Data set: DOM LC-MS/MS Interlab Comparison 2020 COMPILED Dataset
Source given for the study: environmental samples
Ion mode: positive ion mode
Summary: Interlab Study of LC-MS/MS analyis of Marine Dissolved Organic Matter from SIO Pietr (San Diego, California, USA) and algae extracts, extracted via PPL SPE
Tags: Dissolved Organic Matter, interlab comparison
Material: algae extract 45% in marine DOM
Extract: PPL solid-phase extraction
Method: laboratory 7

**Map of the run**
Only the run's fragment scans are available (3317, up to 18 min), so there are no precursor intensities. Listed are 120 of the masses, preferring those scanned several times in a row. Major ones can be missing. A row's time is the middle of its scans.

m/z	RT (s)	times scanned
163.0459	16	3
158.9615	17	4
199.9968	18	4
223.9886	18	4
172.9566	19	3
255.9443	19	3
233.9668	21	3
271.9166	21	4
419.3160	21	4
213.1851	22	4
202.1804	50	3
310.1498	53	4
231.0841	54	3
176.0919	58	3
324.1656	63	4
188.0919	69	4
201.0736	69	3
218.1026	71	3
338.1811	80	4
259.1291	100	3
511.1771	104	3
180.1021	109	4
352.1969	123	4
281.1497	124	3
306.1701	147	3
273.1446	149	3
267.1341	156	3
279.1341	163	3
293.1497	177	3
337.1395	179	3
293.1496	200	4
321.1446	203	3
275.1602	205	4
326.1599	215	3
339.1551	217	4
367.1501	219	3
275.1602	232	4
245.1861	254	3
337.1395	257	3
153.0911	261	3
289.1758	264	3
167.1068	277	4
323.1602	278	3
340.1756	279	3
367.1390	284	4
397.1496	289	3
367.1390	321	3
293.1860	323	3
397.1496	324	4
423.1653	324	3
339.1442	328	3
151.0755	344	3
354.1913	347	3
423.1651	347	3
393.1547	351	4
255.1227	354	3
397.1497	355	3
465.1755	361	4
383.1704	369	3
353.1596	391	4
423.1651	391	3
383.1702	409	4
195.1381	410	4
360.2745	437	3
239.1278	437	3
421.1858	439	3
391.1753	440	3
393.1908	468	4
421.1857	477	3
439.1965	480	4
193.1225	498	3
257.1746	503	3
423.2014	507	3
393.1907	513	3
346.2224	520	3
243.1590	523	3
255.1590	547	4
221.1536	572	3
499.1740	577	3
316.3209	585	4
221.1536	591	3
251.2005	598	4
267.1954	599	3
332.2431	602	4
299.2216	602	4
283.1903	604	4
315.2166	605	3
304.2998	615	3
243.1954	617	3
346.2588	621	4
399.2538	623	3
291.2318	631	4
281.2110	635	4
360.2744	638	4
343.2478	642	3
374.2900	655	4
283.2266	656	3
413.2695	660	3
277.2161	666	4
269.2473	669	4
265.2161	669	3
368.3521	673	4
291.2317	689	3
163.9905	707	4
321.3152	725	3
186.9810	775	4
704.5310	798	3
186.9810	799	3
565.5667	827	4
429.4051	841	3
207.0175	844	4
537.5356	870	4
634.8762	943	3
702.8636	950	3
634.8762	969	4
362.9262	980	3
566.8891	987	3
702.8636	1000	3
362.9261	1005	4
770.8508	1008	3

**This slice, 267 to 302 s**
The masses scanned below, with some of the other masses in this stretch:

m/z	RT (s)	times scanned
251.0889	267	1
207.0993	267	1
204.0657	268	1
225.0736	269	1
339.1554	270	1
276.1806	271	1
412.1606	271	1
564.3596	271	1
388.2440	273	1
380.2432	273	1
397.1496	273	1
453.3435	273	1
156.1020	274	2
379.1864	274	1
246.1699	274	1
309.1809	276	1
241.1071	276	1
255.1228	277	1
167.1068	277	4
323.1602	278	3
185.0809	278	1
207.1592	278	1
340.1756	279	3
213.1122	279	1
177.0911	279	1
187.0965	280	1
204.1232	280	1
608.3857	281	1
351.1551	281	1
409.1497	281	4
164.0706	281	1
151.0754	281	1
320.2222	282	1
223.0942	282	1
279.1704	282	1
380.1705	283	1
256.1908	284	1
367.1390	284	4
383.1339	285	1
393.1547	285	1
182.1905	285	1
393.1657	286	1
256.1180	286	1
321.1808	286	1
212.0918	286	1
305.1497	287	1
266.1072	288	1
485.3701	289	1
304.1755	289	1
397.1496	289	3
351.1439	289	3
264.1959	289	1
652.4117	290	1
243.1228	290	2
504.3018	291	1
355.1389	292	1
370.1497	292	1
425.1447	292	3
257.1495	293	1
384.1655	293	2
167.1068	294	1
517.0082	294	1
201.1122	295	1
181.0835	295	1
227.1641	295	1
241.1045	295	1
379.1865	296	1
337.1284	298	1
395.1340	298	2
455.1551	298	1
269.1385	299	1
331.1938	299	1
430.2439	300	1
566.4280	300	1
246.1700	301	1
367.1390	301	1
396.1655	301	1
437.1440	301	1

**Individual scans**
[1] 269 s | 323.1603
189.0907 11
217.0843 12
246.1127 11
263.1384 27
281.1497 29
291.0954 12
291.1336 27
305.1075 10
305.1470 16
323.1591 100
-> Losses from the precursor: C2H2O to 281.1497.

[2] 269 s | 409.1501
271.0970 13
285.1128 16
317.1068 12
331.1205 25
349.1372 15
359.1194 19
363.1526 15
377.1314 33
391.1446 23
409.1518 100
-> Likely formula C20H24O9 ([M+H]+, ion C20H25O9+).
Peak formulas, by exact mass: 271.0970 C16H15O4+ | 285.1128 C17H17O4+ | 409.1518 precursor

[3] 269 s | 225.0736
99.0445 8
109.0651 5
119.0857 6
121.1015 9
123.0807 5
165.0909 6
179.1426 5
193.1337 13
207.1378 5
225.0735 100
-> By mass alone: 123.0807 C8H11O+, 109.0651 C7H9O+, 99.0445 C5H7O2+.

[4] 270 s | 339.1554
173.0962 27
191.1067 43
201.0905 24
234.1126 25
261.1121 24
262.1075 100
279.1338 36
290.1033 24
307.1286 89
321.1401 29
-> By mass alone: 173.0962 C12H13O+.

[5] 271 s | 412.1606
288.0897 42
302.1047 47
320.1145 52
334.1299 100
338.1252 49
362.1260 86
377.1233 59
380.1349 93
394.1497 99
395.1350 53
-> Ion formula probably C19H26NO9+.
Peak formulas, by exact mass: 320.1145 C16H18NO6+ (C3H8O3 lost) | 334.1299 C17H20NO6+ (C2H6O3 lost) | 338.1252 C16H20NO7+ (C3H6O2 lost) | 377.1233 C19H21O8+ (H2O + NH3 lost) | 380.1349 C18H22NO8+ (CH4O lost) | 394.1497 C19H24NO8+ (H2O lost) | 395.1350 C19H23O9+ (NH3 lost)

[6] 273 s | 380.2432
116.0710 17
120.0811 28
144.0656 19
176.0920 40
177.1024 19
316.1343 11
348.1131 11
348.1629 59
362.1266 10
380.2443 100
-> Ion formula probably C21H34NO5+. A better scan would help confirm this.

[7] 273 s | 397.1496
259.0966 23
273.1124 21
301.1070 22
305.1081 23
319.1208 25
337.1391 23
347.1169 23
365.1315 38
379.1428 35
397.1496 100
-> Ion formula C19H25O9+; adduct and structure open. A better scan would help confirm this.

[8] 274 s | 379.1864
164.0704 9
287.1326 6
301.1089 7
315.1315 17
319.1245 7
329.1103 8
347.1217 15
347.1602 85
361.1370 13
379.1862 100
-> Ion formula probably C19H27N2O6+. Another ion of the same compound would help confirm this.
Peak formulas, by exact mass: 164.0704 C9H10NO2+ | 347.1602 C18H23N2O5+ (CH4O lost) | 379.1862 precursor

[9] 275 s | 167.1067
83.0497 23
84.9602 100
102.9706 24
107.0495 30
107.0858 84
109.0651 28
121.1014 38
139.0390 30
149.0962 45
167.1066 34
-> Ion formula C10H15O2+; adduct and structure open.
Peak formulas, by exact mass: 83.0497 C5H7O+ (C5H8O lost) | 107.0495 C7H7O+ (C3H8O lost) | 107.0858 C8H11+ (C2H4O2 lost) | 109.0651 C7H9O+ (C3H6O lost) | 121.1014 C9H13+ (CH2O2 lost) | 149.0962 C10H13O+ (H2O lost) | 167.1066 precursor

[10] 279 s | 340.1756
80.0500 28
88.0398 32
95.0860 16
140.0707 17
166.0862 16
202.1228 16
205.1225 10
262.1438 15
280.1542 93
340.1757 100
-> Likely formula C17H25NO6 ([M+H]+, ion C17H26NO6+). Likely class: Carboxylic acids and derivatives.
Peak formulas, by exact mass: 80.0500 C5H6N+ | 88.0398 C3H6NO2+ | 95.0860 C7H11+ | 140.0707 C7H10NO2+ | 166.0862 C9H12NO2+ | 202.1228 C13H16NO+ | 205.1225 C13H17O2+ | 262.1438 C15H20NO3+ (C2H6O3 lost) | 280.1542 C15H22NO4+ (C2H4O2 lost) | 340.1757 precursor

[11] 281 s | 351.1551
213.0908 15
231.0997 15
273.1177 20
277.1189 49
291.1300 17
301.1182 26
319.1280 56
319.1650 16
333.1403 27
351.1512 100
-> No annotation.

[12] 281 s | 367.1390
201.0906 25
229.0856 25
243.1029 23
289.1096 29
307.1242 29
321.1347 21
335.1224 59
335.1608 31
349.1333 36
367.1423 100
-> Losses from the precursor: CH2O2 to 321.1347.

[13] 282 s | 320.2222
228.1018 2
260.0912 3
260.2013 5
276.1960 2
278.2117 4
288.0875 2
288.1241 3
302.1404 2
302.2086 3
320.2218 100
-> Ion formula C19H30NO3+; adduct and structure open.

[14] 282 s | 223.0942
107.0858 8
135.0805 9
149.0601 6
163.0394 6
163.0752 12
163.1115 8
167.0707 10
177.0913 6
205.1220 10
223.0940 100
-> Ion formula probably C10H16NaO4+.
Peak formulas, by exact mass: 107.0858 C8H11+ | 135.0805 C9H11O+ | 149.0601 C9H9O2+ | 163.0752 C10H11O2+ | 167.0707 C9H11O3+ | 223.0940 precursor

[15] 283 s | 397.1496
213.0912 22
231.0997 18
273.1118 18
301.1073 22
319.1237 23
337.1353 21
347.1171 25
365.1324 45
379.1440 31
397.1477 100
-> Not annotated.

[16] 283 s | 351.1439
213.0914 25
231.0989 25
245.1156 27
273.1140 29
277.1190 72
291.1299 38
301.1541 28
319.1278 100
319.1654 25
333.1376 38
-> Unassigned.

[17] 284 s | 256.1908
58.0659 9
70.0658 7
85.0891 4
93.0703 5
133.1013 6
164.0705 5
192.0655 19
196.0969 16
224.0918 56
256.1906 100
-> Ion formula probably C14H26NO3+. A better scan would help confirm this.

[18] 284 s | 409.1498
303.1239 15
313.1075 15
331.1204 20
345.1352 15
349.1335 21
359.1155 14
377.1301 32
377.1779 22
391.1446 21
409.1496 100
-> Losses from the precursor: CH2O2 + H2O to 345.1352.

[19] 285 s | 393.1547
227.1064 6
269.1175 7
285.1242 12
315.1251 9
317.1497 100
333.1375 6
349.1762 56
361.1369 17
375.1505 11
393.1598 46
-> Ion formula C20H25O8+; adduct and structure open. A better scan would help confirm this. Some main peaks are unassigned, so the spectrum may be mixed.

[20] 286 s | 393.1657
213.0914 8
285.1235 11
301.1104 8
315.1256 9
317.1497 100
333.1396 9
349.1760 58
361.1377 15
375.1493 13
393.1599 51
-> Losses from the precursor: CO2 to 349.1760. Formula candidates: C19H25N2O7+ 0.29.

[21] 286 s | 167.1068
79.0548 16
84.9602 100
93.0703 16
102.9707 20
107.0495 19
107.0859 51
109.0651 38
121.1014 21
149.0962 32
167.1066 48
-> Ion formula C10H15O2+; adduct and structure open.
Peak formulas, by exact mass: 79.0548 C6H7+ (C4H8O2 lost) | 93.0703 C7H9+ (C3H6O2 lost) | 107.0495 C7H7O+ (C3H8O lost) | 107.0859 C8H11+ (C2H4O2 lost) | 109.0651 C7H9O+ (C3H6O lost) | 121.1014 C9H13+ (CH2O2 lost) | 149.0962 C10H13O+ (H2O lost) | 167.1066 precursor

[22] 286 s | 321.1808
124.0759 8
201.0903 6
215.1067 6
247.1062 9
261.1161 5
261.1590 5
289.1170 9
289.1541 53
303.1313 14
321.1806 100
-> Ion formula probably C17H25N2O4+. Another ion of the same compound would help confirm this.

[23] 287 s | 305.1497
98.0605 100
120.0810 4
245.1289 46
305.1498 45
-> Likely formula C16H20N2O4 ([M+H]+, ion C16H21N2O4+). Likely class: Carboxylic acids and derivatives.
Peak formulas, by exact mass: 98.0605 C5H8NO+ | 120.0810 C8H10N+ | 245.1289 C14H17N2O2+ (C2H4O2 lost) | 305.1498 precursor
Possible structures (probability): CNC(CCC(=O)O)C(=O)NC(Cc1ccccc1)C(=O)OC as [M+H-H2O]+: 0.08 | COC(=O)C(Cc1ccccc1)NC(=O)C1CCC(=O)N1C as [M+H]+ (in silico): 0.03 | not listed: 0.89

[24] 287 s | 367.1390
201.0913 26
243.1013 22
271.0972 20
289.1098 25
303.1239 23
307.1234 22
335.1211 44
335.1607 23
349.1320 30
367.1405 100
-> Likely formula C18H22O8 ([M+H]+, ion C18H23O8+). A better scan would help confirm this.
Peak formulas, by exact mass: 201.0913 C13H13O2+ | 243.1013 C15H15O3+ | 271.0972 C16H15O4+ | 303.1239 C17H19O5+ (CH2O2 + H2O lost) | 367.1405 precursor

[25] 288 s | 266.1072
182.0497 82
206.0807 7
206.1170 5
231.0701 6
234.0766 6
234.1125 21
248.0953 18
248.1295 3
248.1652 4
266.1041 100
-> Unassigned.

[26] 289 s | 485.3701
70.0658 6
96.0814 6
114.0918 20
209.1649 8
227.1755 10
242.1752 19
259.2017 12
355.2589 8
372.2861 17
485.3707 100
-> Likely formula C25H48N4O5 ([M+H]+, ion C25H49N4O5+). Likely class: Carboxylic acids and derivatives.
Peak formulas, by exact mass: 70.0658 C4H8N+ | 96.0814 C6H10N+ | 114.0918 C6H12NO+ | 209.1649 C12H21N2O+ | 227.1755 C12H23N2O2+ | 242.1752 C13H24NO3+ | 259.2017 C13H27N2O3+ | 372.2861 C19H38N3O4+ | 485.3707 precursor
Possible structures for C25H48N4O5 [M+H]+ (probability): COC(=O)CCCCCNC(=O)CCCCCNC(=O)CCCCCNC(=O)CCCCCN (in silico): 0.13 | not listed: 0.87

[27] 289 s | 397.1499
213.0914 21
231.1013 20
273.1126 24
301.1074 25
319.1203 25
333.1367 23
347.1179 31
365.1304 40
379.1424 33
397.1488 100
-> Likely formula C19H24O9 ([M+H]+, ion C19H25O9+).
Peak formulas, by exact mass: 213.0914 C14H13O2+ | 231.1013 C14H15O3+ | 273.1126 C16H17O4+ | 301.1074 C17H17O5+ | 397.1488 precursor

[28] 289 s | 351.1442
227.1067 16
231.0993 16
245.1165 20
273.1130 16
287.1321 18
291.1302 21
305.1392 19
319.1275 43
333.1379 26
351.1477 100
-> Losses from the precursor: CH2O2 to 305.1392.

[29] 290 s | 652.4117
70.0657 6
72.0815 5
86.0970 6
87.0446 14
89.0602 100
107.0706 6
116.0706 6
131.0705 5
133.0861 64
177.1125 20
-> [M+NH4]+ of C28H58O15, probably HO-PEG14-OH, OCCOCCOCCOCCOCCOCCOCCOCCOCCOCCOCCOCCOCCOCCO. Likely class: Organooxygen compounds.
Peak formulas, by exact mass: 87.0446 C4H7O2+ | 89.0602 C4H9O2+ | 107.0706 C4H11O3+ | 131.0705 C6H11O3+ | 133.0861 C6H13O3+ | 177.1125 C8H17O4+
Possible structures for C28H58O15 [M+NH4]+ (probability): HO-PEG14-OH, OCCOCCOCCOCCOCCOCCOCCOCCOCCOCCOCCOCCOCCOCCO: 0.82 | not listed: 0.18

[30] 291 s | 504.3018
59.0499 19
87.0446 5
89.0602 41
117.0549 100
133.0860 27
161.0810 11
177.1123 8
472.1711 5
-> [M+NH4]+ of C21H42O12, probably COC(=O)COCCOCCOCCOCCOCCOCCOCCOCCOCCO. Likely class: Carboxylic acids and derivatives.
Peak formulas, by exact mass: 59.0499 C3H7O+ | 87.0446 C4H7O2+ | 89.0602 C4H9O2+ | 117.0549 C5H9O3+ | 133.0860 C6H13O3+ | 161.0810 C7H13O4+ | 177.1123 C8H17O4+
Possible structures for C21H42O12 [M+NH4]+ (probability): COC(=O)COCCOCCOCCOCCOCCOCCOCCOCCOCCO: 0.77 | not listed: 0.23

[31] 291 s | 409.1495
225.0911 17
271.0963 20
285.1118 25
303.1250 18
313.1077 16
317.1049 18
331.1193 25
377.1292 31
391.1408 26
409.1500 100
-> Likely formula C20H24O9 ([M+H]+, ion C20H25O9+).
Peak formulas, by exact mass: 225.0911 C15H13O2+ | 271.0963 C16H15O4+ | 313.1077 C18H17O5+ | 331.1193 C18H19O6+ (C2H6O3 lost) | 391.1408 C20H23O8+ (H2O lost) | 409.1500 precursor

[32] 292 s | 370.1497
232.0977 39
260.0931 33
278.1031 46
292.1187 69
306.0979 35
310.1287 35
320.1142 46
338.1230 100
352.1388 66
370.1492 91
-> Ion formula C17H24NO8+; adduct and structure open.
Peak formulas, by exact mass: 232.0977 C13H14NO3+ | 260.0931 C14H14NO4+ | 278.1031 C14H16NO5+ (C3H8O3 lost) | 292.1187 C15H18NO5+ (C2H6O3 lost) | 306.0979 C15H16NO6+ | 310.1287 C15H20NO6+ (C2H4O2 lost) | 320.1142 C16H18NO6+ | 370.1492 precursor

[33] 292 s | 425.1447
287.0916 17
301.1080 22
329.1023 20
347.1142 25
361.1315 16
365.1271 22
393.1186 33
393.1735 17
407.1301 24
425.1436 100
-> Likely formula C20H24O10 ([M+H]+, ion C20H25O10+).
Peak formulas, by exact mass: 287.0916 C16H15O5+ | 301.1080 C17H17O5+ | 329.1023 C18H17O6+ | 347.1142 C18H19O7+ (C2H6O3 lost) | 393.1186 C19H21O9+ (CH4O lost) | 425.1436 precursor

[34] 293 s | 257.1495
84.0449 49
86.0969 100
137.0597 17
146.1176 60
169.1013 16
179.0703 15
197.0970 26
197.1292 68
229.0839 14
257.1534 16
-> Likely formula C12H20N2O4 ([M+H]+, ion C12H21N2O4+). Likely class: Carboxylic acids and derivatives.
Peak formulas, by exact mass: 84.0449 C4H6NO+ | 86.0969 C5H12N+ | 137.0597 C8H9O2+ | 146.1176 C7H16NO2+ | 179.0703 C10H11O3+ | 197.1292 C10H17N2O2+ (C2H4O2 lost)

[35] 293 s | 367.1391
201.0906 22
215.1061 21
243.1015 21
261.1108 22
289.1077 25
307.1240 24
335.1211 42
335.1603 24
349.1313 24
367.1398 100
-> Ion formula probably C18H23O8+.
Peak formulas, by exact mass: 201.0906 C13H13O2+ | 243.1015 C15H15O3+ | 289.1077 C16H17O5+ (C2H6O3 lost) | 367.1398 precursor

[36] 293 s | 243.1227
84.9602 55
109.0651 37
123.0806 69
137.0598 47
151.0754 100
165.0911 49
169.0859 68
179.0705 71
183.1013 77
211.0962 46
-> Losses from the precursor: CH4O to 211.0962, C2H4O2 to 183.1013. By mass alone: 123.0806 C8H11O+, 109.0651 C7H9O+.

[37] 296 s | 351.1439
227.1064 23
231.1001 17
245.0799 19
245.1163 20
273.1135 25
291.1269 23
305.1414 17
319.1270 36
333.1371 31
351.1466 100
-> Likely formula C18H22O7 ([M+H]+, ion C18H23O7+). A better scan would help confirm this.
Peak formulas, by exact mass: 227.1064 C15H15O2+ | 273.1135 C16H17O4+ (C2H6O3 lost) | 351.1466 precursor

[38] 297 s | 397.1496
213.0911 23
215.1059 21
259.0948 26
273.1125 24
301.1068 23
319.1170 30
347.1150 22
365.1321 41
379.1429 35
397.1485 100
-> Likely formula C19H24O9 ([M+H]+, ion C19H25O9+).
Peak formulas, by exact mass: 213.0911 C14H13O2+ | 273.1125 C16H17O4+ | 397.1485 precursor

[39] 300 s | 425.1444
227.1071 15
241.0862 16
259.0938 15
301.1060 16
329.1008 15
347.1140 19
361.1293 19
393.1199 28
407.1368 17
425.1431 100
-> Likely formula C20H24O10 ([M+H]+, ion C20H25O10+).
Peak formulas, by exact mass: 227.1071 C15H15O2+ | 241.0862 C15H13O3+ | 347.1140 C18H19O7+ (C2H6O3 lost) | 361.1293 C19H21O7+ (CH2O2 + H2O lost) | 393.1199 C19H21O9+ (CH4O lost) | 425.1431 precursor

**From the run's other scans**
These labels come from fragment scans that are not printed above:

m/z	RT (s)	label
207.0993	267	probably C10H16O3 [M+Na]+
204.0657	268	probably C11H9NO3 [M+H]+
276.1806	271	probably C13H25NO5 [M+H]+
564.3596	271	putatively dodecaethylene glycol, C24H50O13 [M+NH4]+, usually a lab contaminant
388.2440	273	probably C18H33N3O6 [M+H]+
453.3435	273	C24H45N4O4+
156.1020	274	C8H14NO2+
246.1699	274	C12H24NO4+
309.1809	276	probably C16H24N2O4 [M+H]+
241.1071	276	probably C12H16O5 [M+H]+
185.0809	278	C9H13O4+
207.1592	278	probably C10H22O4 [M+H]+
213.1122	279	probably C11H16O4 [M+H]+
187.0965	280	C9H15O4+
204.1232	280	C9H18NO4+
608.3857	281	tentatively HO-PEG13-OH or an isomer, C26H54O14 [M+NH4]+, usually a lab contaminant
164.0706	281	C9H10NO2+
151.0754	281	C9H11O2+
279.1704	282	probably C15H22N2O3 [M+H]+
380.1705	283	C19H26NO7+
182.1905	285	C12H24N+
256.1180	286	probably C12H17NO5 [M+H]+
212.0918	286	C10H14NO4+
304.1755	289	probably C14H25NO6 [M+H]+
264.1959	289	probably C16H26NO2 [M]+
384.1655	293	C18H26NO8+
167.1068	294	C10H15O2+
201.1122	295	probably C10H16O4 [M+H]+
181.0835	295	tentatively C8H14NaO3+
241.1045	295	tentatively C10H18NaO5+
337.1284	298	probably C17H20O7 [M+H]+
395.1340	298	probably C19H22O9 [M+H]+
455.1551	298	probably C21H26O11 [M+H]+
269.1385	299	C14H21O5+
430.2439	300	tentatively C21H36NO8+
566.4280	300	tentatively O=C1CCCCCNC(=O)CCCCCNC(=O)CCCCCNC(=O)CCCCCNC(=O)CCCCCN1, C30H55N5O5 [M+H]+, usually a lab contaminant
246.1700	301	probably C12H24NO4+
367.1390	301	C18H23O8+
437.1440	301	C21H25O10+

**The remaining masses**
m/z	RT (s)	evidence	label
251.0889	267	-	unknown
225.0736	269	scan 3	unknown
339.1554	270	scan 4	unknown
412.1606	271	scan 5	tentatively C19H26NO9+
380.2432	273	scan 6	tentatively C21H34NO5+
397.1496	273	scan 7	probably C19H25O9+
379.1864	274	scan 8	tentatively C19H27N2O6+
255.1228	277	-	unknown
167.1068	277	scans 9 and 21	C10H15O2+
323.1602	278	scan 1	unknown
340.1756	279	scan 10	probably C17H25NO6 [M+H]+
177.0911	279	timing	probably [M+H-2H2O]+ of the molecule that gives 213.1122 (C11H16O4)
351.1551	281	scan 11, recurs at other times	unknown (perhaps background, or a peak's tail)
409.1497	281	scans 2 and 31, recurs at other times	probably C20H24O9 [M+H]+ (perhaps background, or a peak's tail)
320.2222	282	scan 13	probably C19H30NO3+
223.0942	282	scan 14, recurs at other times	tentatively C10H16NaO4+ (perhaps background, or a peak's tail)
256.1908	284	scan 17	tentatively C14H26NO3+
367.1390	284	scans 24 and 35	probably C18H22O8 [M+H]+
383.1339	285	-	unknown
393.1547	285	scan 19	probably C20H25O8+ (the spectrum may be mixed)
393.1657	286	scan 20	unknown
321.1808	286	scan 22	tentatively C17H25N2O4+
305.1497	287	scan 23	probably C16H20N2O4 [M+H]+
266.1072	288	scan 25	unknown
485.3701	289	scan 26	probably C25H48N4O5 [M+H]+
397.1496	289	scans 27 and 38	probably C19H24O9 [M+H]+
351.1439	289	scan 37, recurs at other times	probably C18H22O7 [M+H]+ (perhaps background, or a peak's tail)
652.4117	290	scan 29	likely HO-PEG14-OH, C28H58O15 [M+NH4]+, usually a lab contaminant
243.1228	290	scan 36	unknown
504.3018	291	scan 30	likely COC(=O)COCCOCCOCCOCCOCCOCCOCCOCCOCCO, C21H42O12 [M+NH4]+, usually a lab contaminant
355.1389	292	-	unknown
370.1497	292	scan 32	C17H24NO8+
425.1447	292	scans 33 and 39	probably C20H24O10 [M+H]+
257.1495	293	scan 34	probably C12H20N2O4 [M+H]+
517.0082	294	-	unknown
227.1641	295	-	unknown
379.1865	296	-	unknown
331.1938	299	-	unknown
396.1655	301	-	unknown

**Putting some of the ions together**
- At 279 s, 2 masses probably come from one molecule, C11H16O4: 213.1122 [M+H]+ and 177.0911 [M+H-2H2O]+.